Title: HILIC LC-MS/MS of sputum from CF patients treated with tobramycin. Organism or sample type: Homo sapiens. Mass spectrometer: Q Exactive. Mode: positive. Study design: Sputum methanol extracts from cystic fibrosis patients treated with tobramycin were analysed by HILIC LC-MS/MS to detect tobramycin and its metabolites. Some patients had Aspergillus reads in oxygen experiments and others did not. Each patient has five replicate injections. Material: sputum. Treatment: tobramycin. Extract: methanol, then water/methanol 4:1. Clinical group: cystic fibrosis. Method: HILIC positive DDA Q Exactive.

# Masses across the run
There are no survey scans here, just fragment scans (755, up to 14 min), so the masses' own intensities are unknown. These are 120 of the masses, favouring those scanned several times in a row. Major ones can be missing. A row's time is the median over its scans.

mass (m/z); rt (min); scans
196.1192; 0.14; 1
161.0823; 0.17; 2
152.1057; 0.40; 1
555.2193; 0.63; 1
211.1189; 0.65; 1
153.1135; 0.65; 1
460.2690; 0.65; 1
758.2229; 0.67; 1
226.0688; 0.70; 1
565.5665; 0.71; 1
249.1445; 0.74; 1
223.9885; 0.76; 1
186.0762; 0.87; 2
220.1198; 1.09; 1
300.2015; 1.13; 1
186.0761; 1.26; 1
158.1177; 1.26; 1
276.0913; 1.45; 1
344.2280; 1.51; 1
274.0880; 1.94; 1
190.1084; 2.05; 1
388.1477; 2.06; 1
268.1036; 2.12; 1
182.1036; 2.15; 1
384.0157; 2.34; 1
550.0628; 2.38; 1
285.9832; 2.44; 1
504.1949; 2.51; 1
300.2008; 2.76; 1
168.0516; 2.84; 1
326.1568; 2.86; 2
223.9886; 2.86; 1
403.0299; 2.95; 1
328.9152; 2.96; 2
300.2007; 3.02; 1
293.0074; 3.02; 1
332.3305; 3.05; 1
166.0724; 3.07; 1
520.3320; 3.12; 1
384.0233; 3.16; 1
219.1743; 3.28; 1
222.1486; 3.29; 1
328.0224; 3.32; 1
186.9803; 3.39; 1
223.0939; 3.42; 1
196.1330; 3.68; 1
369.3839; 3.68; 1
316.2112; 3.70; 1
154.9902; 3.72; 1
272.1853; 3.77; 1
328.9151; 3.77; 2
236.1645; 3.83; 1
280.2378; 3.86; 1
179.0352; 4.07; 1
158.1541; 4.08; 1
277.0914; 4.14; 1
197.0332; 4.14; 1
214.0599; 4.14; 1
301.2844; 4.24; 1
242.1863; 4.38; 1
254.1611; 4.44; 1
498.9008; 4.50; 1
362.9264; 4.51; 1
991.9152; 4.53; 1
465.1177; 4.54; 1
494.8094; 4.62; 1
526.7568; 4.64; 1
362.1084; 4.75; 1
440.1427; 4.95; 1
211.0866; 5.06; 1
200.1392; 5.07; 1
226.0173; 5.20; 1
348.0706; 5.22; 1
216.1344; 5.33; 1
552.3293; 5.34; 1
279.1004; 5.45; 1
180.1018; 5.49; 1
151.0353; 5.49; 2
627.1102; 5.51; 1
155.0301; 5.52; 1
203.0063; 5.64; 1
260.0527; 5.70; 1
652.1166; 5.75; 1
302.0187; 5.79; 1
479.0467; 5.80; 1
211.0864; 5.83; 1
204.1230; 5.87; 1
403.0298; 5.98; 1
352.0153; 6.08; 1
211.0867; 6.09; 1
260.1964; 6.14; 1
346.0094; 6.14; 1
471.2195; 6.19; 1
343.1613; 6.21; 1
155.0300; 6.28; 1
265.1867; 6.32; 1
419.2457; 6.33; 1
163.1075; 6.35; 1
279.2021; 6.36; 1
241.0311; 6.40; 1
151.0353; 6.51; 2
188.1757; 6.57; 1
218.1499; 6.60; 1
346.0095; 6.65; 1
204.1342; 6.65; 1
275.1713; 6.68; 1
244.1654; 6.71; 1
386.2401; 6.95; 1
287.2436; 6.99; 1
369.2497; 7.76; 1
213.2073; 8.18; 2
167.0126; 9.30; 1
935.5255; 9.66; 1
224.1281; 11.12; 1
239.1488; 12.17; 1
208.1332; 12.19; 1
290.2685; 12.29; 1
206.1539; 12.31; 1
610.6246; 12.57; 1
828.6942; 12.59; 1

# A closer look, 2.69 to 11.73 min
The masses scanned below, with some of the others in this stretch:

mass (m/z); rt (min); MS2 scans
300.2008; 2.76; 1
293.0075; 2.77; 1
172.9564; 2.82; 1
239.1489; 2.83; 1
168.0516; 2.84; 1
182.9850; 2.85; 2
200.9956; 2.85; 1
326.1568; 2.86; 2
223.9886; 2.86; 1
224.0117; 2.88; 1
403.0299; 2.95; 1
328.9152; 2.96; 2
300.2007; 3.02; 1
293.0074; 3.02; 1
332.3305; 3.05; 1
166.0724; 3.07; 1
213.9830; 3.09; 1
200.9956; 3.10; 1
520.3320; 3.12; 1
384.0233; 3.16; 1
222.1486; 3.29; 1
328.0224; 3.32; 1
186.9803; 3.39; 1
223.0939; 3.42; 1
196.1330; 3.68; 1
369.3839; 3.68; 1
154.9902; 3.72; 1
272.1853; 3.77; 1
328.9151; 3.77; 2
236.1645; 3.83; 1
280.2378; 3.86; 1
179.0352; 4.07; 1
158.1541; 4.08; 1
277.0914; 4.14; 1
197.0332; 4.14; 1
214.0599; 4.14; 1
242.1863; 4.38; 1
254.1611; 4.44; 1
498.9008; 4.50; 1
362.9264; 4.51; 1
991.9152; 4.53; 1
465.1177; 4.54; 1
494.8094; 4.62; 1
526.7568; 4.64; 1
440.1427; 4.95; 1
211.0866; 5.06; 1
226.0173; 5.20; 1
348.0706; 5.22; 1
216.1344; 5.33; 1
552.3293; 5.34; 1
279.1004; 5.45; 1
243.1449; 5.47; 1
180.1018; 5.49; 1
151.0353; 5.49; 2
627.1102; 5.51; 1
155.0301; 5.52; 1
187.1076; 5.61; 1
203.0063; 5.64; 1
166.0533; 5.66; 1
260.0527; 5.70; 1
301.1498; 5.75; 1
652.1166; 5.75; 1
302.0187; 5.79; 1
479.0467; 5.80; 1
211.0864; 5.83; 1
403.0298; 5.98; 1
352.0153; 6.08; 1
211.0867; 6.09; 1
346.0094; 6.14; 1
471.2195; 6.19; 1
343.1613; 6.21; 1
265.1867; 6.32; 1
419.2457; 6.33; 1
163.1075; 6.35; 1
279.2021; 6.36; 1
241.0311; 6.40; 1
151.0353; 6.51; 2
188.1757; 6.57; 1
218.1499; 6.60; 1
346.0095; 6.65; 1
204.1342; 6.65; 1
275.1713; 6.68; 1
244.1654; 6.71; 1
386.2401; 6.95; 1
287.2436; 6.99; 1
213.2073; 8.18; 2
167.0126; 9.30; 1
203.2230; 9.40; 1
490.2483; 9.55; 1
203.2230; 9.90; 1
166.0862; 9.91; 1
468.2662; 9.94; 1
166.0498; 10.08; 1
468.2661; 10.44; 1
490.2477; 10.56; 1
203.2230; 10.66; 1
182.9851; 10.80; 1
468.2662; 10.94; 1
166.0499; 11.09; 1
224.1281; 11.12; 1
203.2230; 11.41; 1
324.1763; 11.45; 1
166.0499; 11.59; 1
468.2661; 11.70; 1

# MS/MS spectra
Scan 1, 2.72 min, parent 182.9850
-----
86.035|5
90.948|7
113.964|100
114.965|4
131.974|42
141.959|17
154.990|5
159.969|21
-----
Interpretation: Likely inorganic or metal-containing ion. Estimated probability 0.80.

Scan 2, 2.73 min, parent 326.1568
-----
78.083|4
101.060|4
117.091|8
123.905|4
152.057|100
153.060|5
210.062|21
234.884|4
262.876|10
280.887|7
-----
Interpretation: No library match. No confident formula. Small ions: 117.091 C6H13O2+.

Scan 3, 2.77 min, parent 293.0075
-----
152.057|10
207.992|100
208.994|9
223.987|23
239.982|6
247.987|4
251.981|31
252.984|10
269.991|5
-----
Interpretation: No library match. Ranked ion formulas (unconfirmed): C8H9N2O8S+, score 0.34.

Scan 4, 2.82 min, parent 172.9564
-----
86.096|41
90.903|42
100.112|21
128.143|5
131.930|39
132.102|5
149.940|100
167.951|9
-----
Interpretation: Likely inorganic or metal-containing ion. Estimated probability 0.80.

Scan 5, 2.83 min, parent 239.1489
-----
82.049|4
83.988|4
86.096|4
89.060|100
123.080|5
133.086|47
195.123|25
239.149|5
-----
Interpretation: [M+H]+ of C10H22O6; best candidate, uncertain: pentaethylene glycol, OCCOCCOCCOCCOCCO. Estimated probability 0.61.
Structure candidates for C10H22O6 [M+H]+, most likely first:
0.61 pentaethylene glycol, OCCOCCOCCOCCOCCO
0.39 not listed
Peak assignments:
89.060: C4H9O2+
123.080: C8H11O+
133.086: C6H13O3+
195.123: C8H19O5+ (loss of C2H4O)
239.149: precursor

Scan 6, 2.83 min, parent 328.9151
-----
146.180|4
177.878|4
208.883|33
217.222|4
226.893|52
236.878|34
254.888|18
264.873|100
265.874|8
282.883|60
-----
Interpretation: Likely inorganic or metal-containing ion. Estimated probability 0.80.

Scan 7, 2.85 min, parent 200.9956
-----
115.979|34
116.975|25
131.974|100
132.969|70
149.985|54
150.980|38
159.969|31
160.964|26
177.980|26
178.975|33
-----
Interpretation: Likely inorganic or metal-containing ion. Estimated probability 0.80.

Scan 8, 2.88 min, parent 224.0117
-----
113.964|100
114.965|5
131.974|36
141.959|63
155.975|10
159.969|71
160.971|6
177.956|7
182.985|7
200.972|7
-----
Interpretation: Likely inorganic or metal-containing ion. Estimated probability 0.80.

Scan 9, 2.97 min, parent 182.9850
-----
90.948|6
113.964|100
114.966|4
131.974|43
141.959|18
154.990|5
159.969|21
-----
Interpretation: Likely inorganic or metal-containing ion. Estimated probability 0.80.

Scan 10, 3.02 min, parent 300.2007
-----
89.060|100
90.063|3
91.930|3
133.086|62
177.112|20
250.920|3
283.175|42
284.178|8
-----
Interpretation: Likely Hexaethylene glycol, OCCOCCOCCOCCOCCOCCO (C12H26O7, [M+NH4]+). Estimated probability 0.72.
Structure candidates for C12H26O7 [M+NH4]+, most likely first:
0.72 Hexaethylene glycol, OCCOCCOCCOCCOCCOCCO
0.28 not listed
Peak assignments:
89.060: C4H9O2+
133.086: C6H13O3+
283.175: C12H27O7+ (loss of NH3)

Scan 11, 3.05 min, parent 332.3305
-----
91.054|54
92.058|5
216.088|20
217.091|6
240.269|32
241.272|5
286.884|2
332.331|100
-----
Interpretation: Tentatively Benzyl-dimethyl-tetradecylammonium, CCCCCCCCCCCCCC[N+](C)(C)Cc1ccccc1 or a related isomer (C23H42N, [M]+). This scan alone may not settle the call. Estimated probability 0.59.
Peak assignments:
91.054: C7H7+
240.269: C16H34N+ (loss of C7H8)
332.331: precursor

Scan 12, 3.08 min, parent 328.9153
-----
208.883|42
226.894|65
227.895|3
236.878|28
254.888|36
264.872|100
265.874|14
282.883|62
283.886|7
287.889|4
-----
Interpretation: Likely inorganic or metal-containing ion. Estimated probability 0.80.

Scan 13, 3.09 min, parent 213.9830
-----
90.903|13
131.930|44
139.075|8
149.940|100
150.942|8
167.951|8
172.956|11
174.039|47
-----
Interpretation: Likely inorganic or metal-containing ion. Estimated probability 0.80.

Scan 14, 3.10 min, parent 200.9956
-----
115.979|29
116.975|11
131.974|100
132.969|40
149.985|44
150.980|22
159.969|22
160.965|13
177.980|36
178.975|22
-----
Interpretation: Likely inorganic or metal-containing ion. Estimated probability 0.80.

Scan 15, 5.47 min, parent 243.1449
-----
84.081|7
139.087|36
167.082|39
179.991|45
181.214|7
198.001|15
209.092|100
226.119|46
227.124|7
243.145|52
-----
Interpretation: Tentative composition C10H19N4O3+.

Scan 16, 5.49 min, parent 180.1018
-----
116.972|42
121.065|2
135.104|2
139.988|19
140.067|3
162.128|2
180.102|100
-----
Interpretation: Likely inorganic or metal-containing ion. Estimated probability 0.80.

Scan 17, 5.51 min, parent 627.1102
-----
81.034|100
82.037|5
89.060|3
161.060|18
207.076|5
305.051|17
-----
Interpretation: Likely formula C20H28N4O15P2 ([M+H]+, ion C20H29N4O15P2+). Estimated probability 0.94. Class: Pyrimidine nucleotides.
Structure candidates for C20H28N4O15P2 [M+H]+, most likely first:
0.22 Cc1cn(C2CC(O)C(COP(=O)(O)OC3CC(n4cc(C)c(=O)[nH]c4=O)OC3COP(=O)(O)O)O2)c(=O)[nH]c1=O
0.06 Cc1cn(C2CC(OP(=O)(O)O)C(COP(=O)(O)OC3CC(n4cc(C)c(=O)[nH]c4=O)OC3CO)O2)c(=O)[nH]c1=O
0.04 Cc1cn(C2CC(O)C(COP(=O)(O)OP(=O)(O)OCC3OC(n4cc(C)c(=O)[nH]c4=O)CC3O)O2)c(=O)[nH]c1=O
0.04 Cc1cn(C2CC(O)C(COP(=O)(O)OC3OC(n4cc(C)c(=O)[nH]c4=O)CC3COP(=O)(O)O)O2)c(=O)[nH]c1=O
0.64 not listed
Peak assignments:
81.034: C5H5O+
207.076: C10H11N2O3+

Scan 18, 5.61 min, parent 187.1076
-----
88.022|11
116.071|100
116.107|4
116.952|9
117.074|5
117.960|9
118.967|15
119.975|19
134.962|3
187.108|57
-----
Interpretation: Tentatively Alanyl-proline, CC(N)C(=O)N1CCCC1C(=O)O or a related isomer (C8H14N2O3, [M+H]+). Estimated probability 0.55.
Peak assignments:
116.071: C5H10NO2+ (loss of C3H5NO)
116.107: C6H14NO+ (loss of C2HNO2)
187.108: precursor

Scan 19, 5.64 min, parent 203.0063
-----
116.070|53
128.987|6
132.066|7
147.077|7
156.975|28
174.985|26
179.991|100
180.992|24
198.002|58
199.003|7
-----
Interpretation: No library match. No confident formula.

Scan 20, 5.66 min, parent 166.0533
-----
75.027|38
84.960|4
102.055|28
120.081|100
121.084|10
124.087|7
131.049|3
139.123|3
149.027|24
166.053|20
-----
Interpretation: Tentative composition C5H12NO3S+. Much of the strong signal is not assigned to this ion.

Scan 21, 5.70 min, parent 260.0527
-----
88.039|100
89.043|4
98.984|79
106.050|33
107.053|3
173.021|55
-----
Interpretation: Likely glycero-3-phosphoserine, NC(COP(=O)(O)OCC(O)CO)C(=O)O (C6H14NO8P, [M+H]+). Estimated probability 0.75.
Structure candidates for C6H14NO8P [M+H]+, most likely first:
0.75 glycero-3-phosphoserine, NC(COP(=O)(O)OCC(O)CO)C(=O)O
0.05 NC(COP(=O)(O)OC(CO)CO)C(=O)O
0.20 not listed
Peak assignments:
88.039: C3H6NO2+
98.984: H4O4P+
106.050: C3H8NO3+
173.021: C3H10O6P+ (loss of C3H5NO2)

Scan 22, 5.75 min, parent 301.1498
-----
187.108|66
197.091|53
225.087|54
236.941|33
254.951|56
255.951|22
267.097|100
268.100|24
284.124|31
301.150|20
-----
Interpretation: Ion formula C12H21N4O5+; adduct and structure open.

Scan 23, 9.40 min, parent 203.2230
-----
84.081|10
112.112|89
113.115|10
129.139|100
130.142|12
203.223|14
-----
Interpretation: Likely Spermine, NCCCNCCCCNCCCN (C10H26N4, [M+H]+).

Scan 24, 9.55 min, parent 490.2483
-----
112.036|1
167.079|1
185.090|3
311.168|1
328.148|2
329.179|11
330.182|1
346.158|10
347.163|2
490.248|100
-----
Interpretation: Likely Tobramycin, NCC1OC(OC2C(N)CC(N)C(OC3OC(CO)C(O)C(N)C3O)C2O)C(N)CC1O (C18H37N5O9, [M+Na]+). Estimated probability 0.89.
Structure candidates for C18H37N5O9 [M+Na]+, most likely first:
0.89 Tobramycin, NCC1OC(OC2C(N)CC(N)C(OC3OC(CO)C(O)C(N)C3O)C2O)C(N)CC1O
0.11 not listed
Peak assignments:
112.036: C3H7NNaO2+
167.079: C6H12N2NaO2+
185.090: C6H14N2NaO3+
311.168: C12H24N4NaO4+
328.148: C12H23N3NaO6+
329.179: C12H26N4NaO5+
490.248: precursor

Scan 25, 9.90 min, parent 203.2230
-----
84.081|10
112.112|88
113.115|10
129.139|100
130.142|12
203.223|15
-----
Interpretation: Likely Spermine, NCCCNCCCCNCCCN (C10H26N4, [M+H]+). Estimated probability 0.83. Class: Organonitrogen compounds.
Structure candidates for C10H26N4 [M+H]+, most likely first:
0.83 Spermine, NCCCNCCCCNCCCN
0.17 not listed
Peak assignments:
84.081: C5H10N+
129.139: C7H17N2+ (loss of C3H10N2)
203.223: precursor

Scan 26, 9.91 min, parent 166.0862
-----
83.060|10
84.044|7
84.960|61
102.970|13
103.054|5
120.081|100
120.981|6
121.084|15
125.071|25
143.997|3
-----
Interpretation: [M+H]+ of C9H11NO2; best candidate, uncertain: Phenylalanine, NC(Cc1ccccc1)C(=O)O.

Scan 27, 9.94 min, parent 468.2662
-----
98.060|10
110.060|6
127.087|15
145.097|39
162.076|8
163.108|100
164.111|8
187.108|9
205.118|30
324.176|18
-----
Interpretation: Likely Tobramycin, NCC1OC(OC2C(N)CC(N)C(OC3OC(CO)C(O)C(N)C3O)C2O)C(N)CC1O (C18H37N5O9, [M+H]+). Estimated probability 0.89. Class: Organooxygen compounds.
Structure candidates for C18H37N5O9 [M+H]+, most likely first:
0.89 Tobramycin, NCC1OC(OC2C(N)CC(N)C(OC3OC(CO)C(O)C(N)C3O)C2O)C(N)CC1O
0.11 not listed
Peak assignments:
98.060: C5H8NO+
110.060: C6H8NO+
127.087: C6H11N2O+
145.097: C6H13N2O2+
162.076: C6H12NO4+
163.108: C6H15N2O3+
187.108: C8H15N2O3+
205.118: C8H17N2O4+
324.176: C12H26N3O7+

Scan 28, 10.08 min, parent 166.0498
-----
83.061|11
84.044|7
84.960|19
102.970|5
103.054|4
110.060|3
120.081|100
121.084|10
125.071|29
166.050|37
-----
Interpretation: Tentative composition C8H8NO3+. Much of the strong signal is not assigned to this ion.

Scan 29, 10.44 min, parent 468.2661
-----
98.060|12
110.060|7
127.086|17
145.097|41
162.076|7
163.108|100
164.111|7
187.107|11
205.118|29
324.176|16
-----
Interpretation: Likely Tobramycin, NCC1OC(OC2C(N)CC(N)C(OC3OC(CO)C(O)C(N)C3O)C2O)C(N)CC1O (C18H37N5O9, [M+H]+). Estimated probability 0.89.
Structure candidates for C18H37N5O9 [M+H]+, most likely first:
0.89 Tobramycin, NCC1OC(OC2C(N)CC(N)C(OC3OC(CO)C(O)C(N)C3O)C2O)C(N)CC1O
0.11 not listed
Peak assignments:
98.060: C5H8NO+
110.060: C6H8NO+
127.086: C6H11N2O+
145.097: C6H13N2O2+
162.076: C6H12NO4+
163.108: C6H15N2O3+
187.107: C8H15N2O3+
205.118: C8H17N2O4+
324.176: C12H26N3O7+

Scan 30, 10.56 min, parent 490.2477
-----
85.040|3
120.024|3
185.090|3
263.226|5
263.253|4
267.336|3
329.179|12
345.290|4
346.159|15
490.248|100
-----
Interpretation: Tentative composition C18H37N5NaO9+. Estimated probability 0.62.
Structure candidates for C18H37N5O9 [M+Na]+, most likely first:
0.30 Tobramycin, NCC1OC(OC2C(N)CC(N)C(OC3OC(CO)C(O)C(N)C3O)C2O)C(N)CC1O
0.70 not listed
Peak assignments:
85.040: C3H5N2O+
185.090: C6H14N2NaO3+
346.159: C12H25N3NaO7+
490.248: precursor

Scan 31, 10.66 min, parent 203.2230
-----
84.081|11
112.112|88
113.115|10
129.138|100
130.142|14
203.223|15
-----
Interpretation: Likely Spermine, NCCCNCCCCNCCCN (C10H26N4, [M+H]+). Estimated probability 0.83. Class: Organonitrogen compounds.
Structure candidates for C10H26N4 [M+H]+, most likely first:
0.83 Spermine, NCCCNCCCCNCCCN
0.17 not listed
Peak assignments:
84.081: C5H10N+
129.138: C7H17N2+ (loss of C3H10N2)
203.223: precursor

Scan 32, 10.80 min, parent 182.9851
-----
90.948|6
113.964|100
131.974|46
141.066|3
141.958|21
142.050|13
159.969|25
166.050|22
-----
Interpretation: Likely inorganic or metal-containing ion. Estimated probability 0.80.

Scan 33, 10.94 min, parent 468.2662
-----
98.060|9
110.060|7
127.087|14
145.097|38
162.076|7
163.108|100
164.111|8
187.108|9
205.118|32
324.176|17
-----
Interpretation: Likely Tobramycin, NCC1OC(OC2C(N)CC(N)C(OC3OC(CO)C(O)C(N)C3O)C2O)C(N)CC1O (C18H37N5O9, [M+H]+). Estimated probability 0.89. Class: Organooxygen compounds.
Structure candidates for C18H37N5O9 [M+H]+, most likely first:
0.89 Tobramycin, NCC1OC(OC2C(N)CC(N)C(OC3OC(CO)C(O)C(N)C3O)C2O)C(N)CC1O
0.11 not listed
Peak assignments:
98.060: C5H8NO+
110.060: C6H8NO+
127.087: C6H11N2O+
145.097: C6H13N2O2+
162.076: C6H12NO4+
163.108: C6H15N2O3+
187.108: C8H15N2O3+
205.118: C8H17N2O4+
324.176: C12H26N3O7+

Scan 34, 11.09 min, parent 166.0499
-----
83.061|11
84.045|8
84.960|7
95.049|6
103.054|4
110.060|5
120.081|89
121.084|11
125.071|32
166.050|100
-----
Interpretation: Tentative composition C8H8NO3+. Much of the strong signal is not assigned to this ion.

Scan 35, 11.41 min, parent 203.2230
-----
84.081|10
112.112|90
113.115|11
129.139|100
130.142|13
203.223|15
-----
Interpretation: Likely Spermine, NCCCNCCCCNCCCN (C10H26N4, [M+H]+).

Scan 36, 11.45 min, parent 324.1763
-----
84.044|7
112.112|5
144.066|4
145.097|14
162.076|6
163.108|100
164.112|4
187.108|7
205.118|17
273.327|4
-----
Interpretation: Likely formula C12H25N3O7 ([M+H]+, ion C12H26N3O7+). Estimated probability 0.98. Class: Organooxygen compounds.
Structure candidates for C12H25N3O7 [M+H]+, most likely first:
0.21 4-O-(6-Amino-6-deoxy-glucopyranosyl)-2-deoxy-streptamine, NCC1OC(OC2C(N)CC(N)C(O)C2O)C(O)C(O)C1O
0.19 Paromamine, NC1CC(N)C(OC2OC(CO)C(O)C(O)C2N)C(O)C1O
0.18 Tobramycin, fragment AB or degraded, NC1CC(N)C(OC2OC(CO)C(O)C(N)C2O)C(O)C1O
0.42 not listed
Peak assignments:
84.044: C4H6NO+
112.112: C7H14N+
145.097: C6H13N2O2+
162.076: C6H12NO4+
163.108: C6H15N2O3+
187.108: C8H15N2O3+
205.118: C8H17N2O4+

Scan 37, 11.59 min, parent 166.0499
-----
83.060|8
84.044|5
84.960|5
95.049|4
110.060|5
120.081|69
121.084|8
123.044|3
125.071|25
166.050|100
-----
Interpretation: Tentative composition C8H8NO3+.

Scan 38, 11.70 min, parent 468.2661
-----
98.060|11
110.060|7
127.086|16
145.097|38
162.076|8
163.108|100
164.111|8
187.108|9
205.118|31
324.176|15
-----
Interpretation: Likely Tobramycin, NCC1OC(OC2C(N)CC(N)C(OC3OC(CO)C(O)C(N)C3O)C2O)C(N)CC1O (C18H37N5O9, [M+H]+). Estimated probability 0.89.
Structure candidates for C18H37N5O9 [M+H]+, most likely first:
0.89 Tobramycin, NCC1OC(OC2C(N)CC(N)C(OC3OC(CO)C(O)C(N)C3O)C2O)C(N)CC1O
0.11 not listed
Peak assignments:
98.060: C5H8NO+
110.060: C6H8NO+
127.086: C6H11N2O+
145.097: C6H13N2O2+
162.076: C6H12NO4+
163.108: C6H15N2O3+
187.108: C8H15N2O3+
205.118: C8H17N2O4+
324.176: C12H26N3O7+

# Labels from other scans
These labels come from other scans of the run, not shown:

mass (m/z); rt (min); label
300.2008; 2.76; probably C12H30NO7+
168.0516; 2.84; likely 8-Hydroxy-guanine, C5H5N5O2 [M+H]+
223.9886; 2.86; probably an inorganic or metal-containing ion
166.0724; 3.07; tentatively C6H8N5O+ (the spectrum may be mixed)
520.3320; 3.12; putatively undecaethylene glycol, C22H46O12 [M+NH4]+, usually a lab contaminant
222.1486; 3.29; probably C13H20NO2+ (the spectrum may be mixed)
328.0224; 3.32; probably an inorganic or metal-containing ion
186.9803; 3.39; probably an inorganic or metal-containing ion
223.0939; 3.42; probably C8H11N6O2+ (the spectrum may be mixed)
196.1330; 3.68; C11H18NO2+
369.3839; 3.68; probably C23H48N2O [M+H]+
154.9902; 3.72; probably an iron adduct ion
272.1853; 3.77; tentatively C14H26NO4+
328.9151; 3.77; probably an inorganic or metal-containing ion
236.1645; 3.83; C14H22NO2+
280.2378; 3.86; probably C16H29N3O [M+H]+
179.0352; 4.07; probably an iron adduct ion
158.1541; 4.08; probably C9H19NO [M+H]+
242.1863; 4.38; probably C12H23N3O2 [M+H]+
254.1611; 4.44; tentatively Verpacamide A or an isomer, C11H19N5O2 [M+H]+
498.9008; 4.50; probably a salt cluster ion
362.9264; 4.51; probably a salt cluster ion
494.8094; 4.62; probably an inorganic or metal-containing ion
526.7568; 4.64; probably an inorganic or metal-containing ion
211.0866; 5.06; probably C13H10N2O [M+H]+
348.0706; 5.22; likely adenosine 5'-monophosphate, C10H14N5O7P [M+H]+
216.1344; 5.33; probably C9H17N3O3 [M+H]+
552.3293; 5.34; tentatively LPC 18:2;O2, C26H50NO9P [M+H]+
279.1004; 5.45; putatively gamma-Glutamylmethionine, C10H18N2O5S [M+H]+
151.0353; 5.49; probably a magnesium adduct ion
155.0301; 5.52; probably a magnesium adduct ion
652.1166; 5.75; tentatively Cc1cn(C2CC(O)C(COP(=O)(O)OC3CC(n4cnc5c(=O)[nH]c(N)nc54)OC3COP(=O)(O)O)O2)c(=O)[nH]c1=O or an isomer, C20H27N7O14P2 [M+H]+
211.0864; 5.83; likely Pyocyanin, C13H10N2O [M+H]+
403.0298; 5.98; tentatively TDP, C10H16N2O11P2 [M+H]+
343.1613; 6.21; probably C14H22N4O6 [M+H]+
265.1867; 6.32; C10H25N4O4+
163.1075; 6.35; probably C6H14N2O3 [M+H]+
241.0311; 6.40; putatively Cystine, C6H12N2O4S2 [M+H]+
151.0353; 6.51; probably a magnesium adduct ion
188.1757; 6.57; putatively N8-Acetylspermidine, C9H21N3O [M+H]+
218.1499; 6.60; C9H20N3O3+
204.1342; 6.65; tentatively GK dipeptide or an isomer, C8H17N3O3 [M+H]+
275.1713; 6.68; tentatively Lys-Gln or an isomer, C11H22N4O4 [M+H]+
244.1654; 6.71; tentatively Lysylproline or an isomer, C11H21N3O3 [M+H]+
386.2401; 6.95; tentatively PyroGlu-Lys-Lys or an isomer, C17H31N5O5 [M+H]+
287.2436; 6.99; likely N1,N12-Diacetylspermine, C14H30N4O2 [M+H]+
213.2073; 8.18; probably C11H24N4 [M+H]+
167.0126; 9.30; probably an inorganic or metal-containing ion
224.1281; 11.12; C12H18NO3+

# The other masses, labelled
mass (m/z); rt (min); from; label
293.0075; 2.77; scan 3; no label
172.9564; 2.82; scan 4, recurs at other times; probably an inorganic or metal-containing ion (perhaps background, or a peak's tail)
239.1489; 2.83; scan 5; tentatively pentaethylene glycol, C10H22O6 [M+H]+, usually a lab contaminant
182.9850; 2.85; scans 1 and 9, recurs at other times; probably an inorganic or metal-containing ion (perhaps background, or a peak's tail)
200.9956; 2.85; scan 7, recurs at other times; probably an inorganic or metal-containing ion (perhaps background, or a peak's tail)
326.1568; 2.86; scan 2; no label
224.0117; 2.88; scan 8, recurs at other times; probably an inorganic or metal-containing ion (perhaps background, or a peak's tail)
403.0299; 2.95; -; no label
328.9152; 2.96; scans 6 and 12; probably an inorganic or metal-containing ion
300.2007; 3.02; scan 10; likely Hexaethylene glycol, C12H26O7 [M+NH4]+, usually a lab contaminant
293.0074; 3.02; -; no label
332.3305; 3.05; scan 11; tentatively Benzyl-dimethyl-tetradecylammonium or an isomer, C23H42N [M]+, usually a lab contaminant
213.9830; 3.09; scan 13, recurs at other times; probably an inorganic or metal-containing ion (perhaps background, or a peak's tail)
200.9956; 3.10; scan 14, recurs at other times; probably an inorganic or metal-containing ion (perhaps background, or a peak's tail)
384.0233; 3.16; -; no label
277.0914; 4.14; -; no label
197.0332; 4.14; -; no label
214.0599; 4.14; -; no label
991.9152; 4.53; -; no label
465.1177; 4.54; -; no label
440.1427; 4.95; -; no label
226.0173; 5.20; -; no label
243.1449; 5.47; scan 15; tentatively C10H19N4O3+
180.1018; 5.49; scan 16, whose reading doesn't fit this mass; no label
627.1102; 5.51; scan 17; probably C20H28N4O15P2 [M+H]+
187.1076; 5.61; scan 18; tentatively Alanyl-proline or an isomer, C8H14N2O3 [M+H]+
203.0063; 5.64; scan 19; no label
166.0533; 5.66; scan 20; tentatively C5H12NO3S+ (the spectrum may be mixed)
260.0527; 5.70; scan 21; likely glycero-3-phosphoserine, C6H14NO8P [M+H]+
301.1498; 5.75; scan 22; probably C12H21N4O5+
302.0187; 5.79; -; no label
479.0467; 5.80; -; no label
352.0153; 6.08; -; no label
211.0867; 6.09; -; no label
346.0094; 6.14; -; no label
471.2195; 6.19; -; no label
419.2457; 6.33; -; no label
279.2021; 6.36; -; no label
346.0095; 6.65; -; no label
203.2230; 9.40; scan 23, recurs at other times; likely Spermine, C10H26N4 [M+H]+ (perhaps background, or a peak's tail)
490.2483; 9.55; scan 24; likely Tobramycin, C18H37N5O9 [M+Na]+
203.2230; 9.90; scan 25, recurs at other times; likely Spermine, C10H26N4 [M+H]+ (perhaps background, or a peak's tail)
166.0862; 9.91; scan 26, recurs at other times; tentatively Phenylalanine, C9H11NO2 [M+H]+ (perhaps background, or a peak's tail)
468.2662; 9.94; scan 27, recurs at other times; likely Tobramycin, C18H37N5O9 [M+H]+ (perhaps background, or a peak's tail)
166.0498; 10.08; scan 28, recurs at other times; tentatively C8H8NO3+ (the spectrum may be mixed) (perhaps background, or a peak's tail)
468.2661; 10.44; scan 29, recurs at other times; likely Tobramycin, C18H37N5O9 [M+H]+ (perhaps background, or a peak's tail)
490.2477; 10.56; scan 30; tentatively C18H37N5NaO9+
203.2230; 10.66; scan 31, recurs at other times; likely Spermine, C10H26N4 [M+H]+ (perhaps background, or a peak's tail)
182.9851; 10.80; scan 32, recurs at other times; probably an inorganic or metal-containing ion (perhaps background, or a peak's tail)
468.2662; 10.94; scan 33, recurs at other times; likely Tobramycin, C18H37N5O9 [M+H]+ (perhaps background, or a peak's tail)
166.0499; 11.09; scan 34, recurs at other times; tentatively C8H8NO3+ (the spectrum may be mixed) (perhaps background, or a peak's tail)
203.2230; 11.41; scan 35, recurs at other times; likely Spermine, C10H26N4 [M+H]+ (perhaps background, or a peak's tail)
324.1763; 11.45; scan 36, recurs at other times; probably C12H25N3O7 [M+H]+ (perhaps background, or a peak's tail)
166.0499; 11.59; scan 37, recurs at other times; tentatively C8H8NO3+ (perhaps background, or a peak's tail)
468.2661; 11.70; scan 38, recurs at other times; likely Tobramycin, C18H37N5O9 [M+H]+ (perhaps background, or a peak's tail)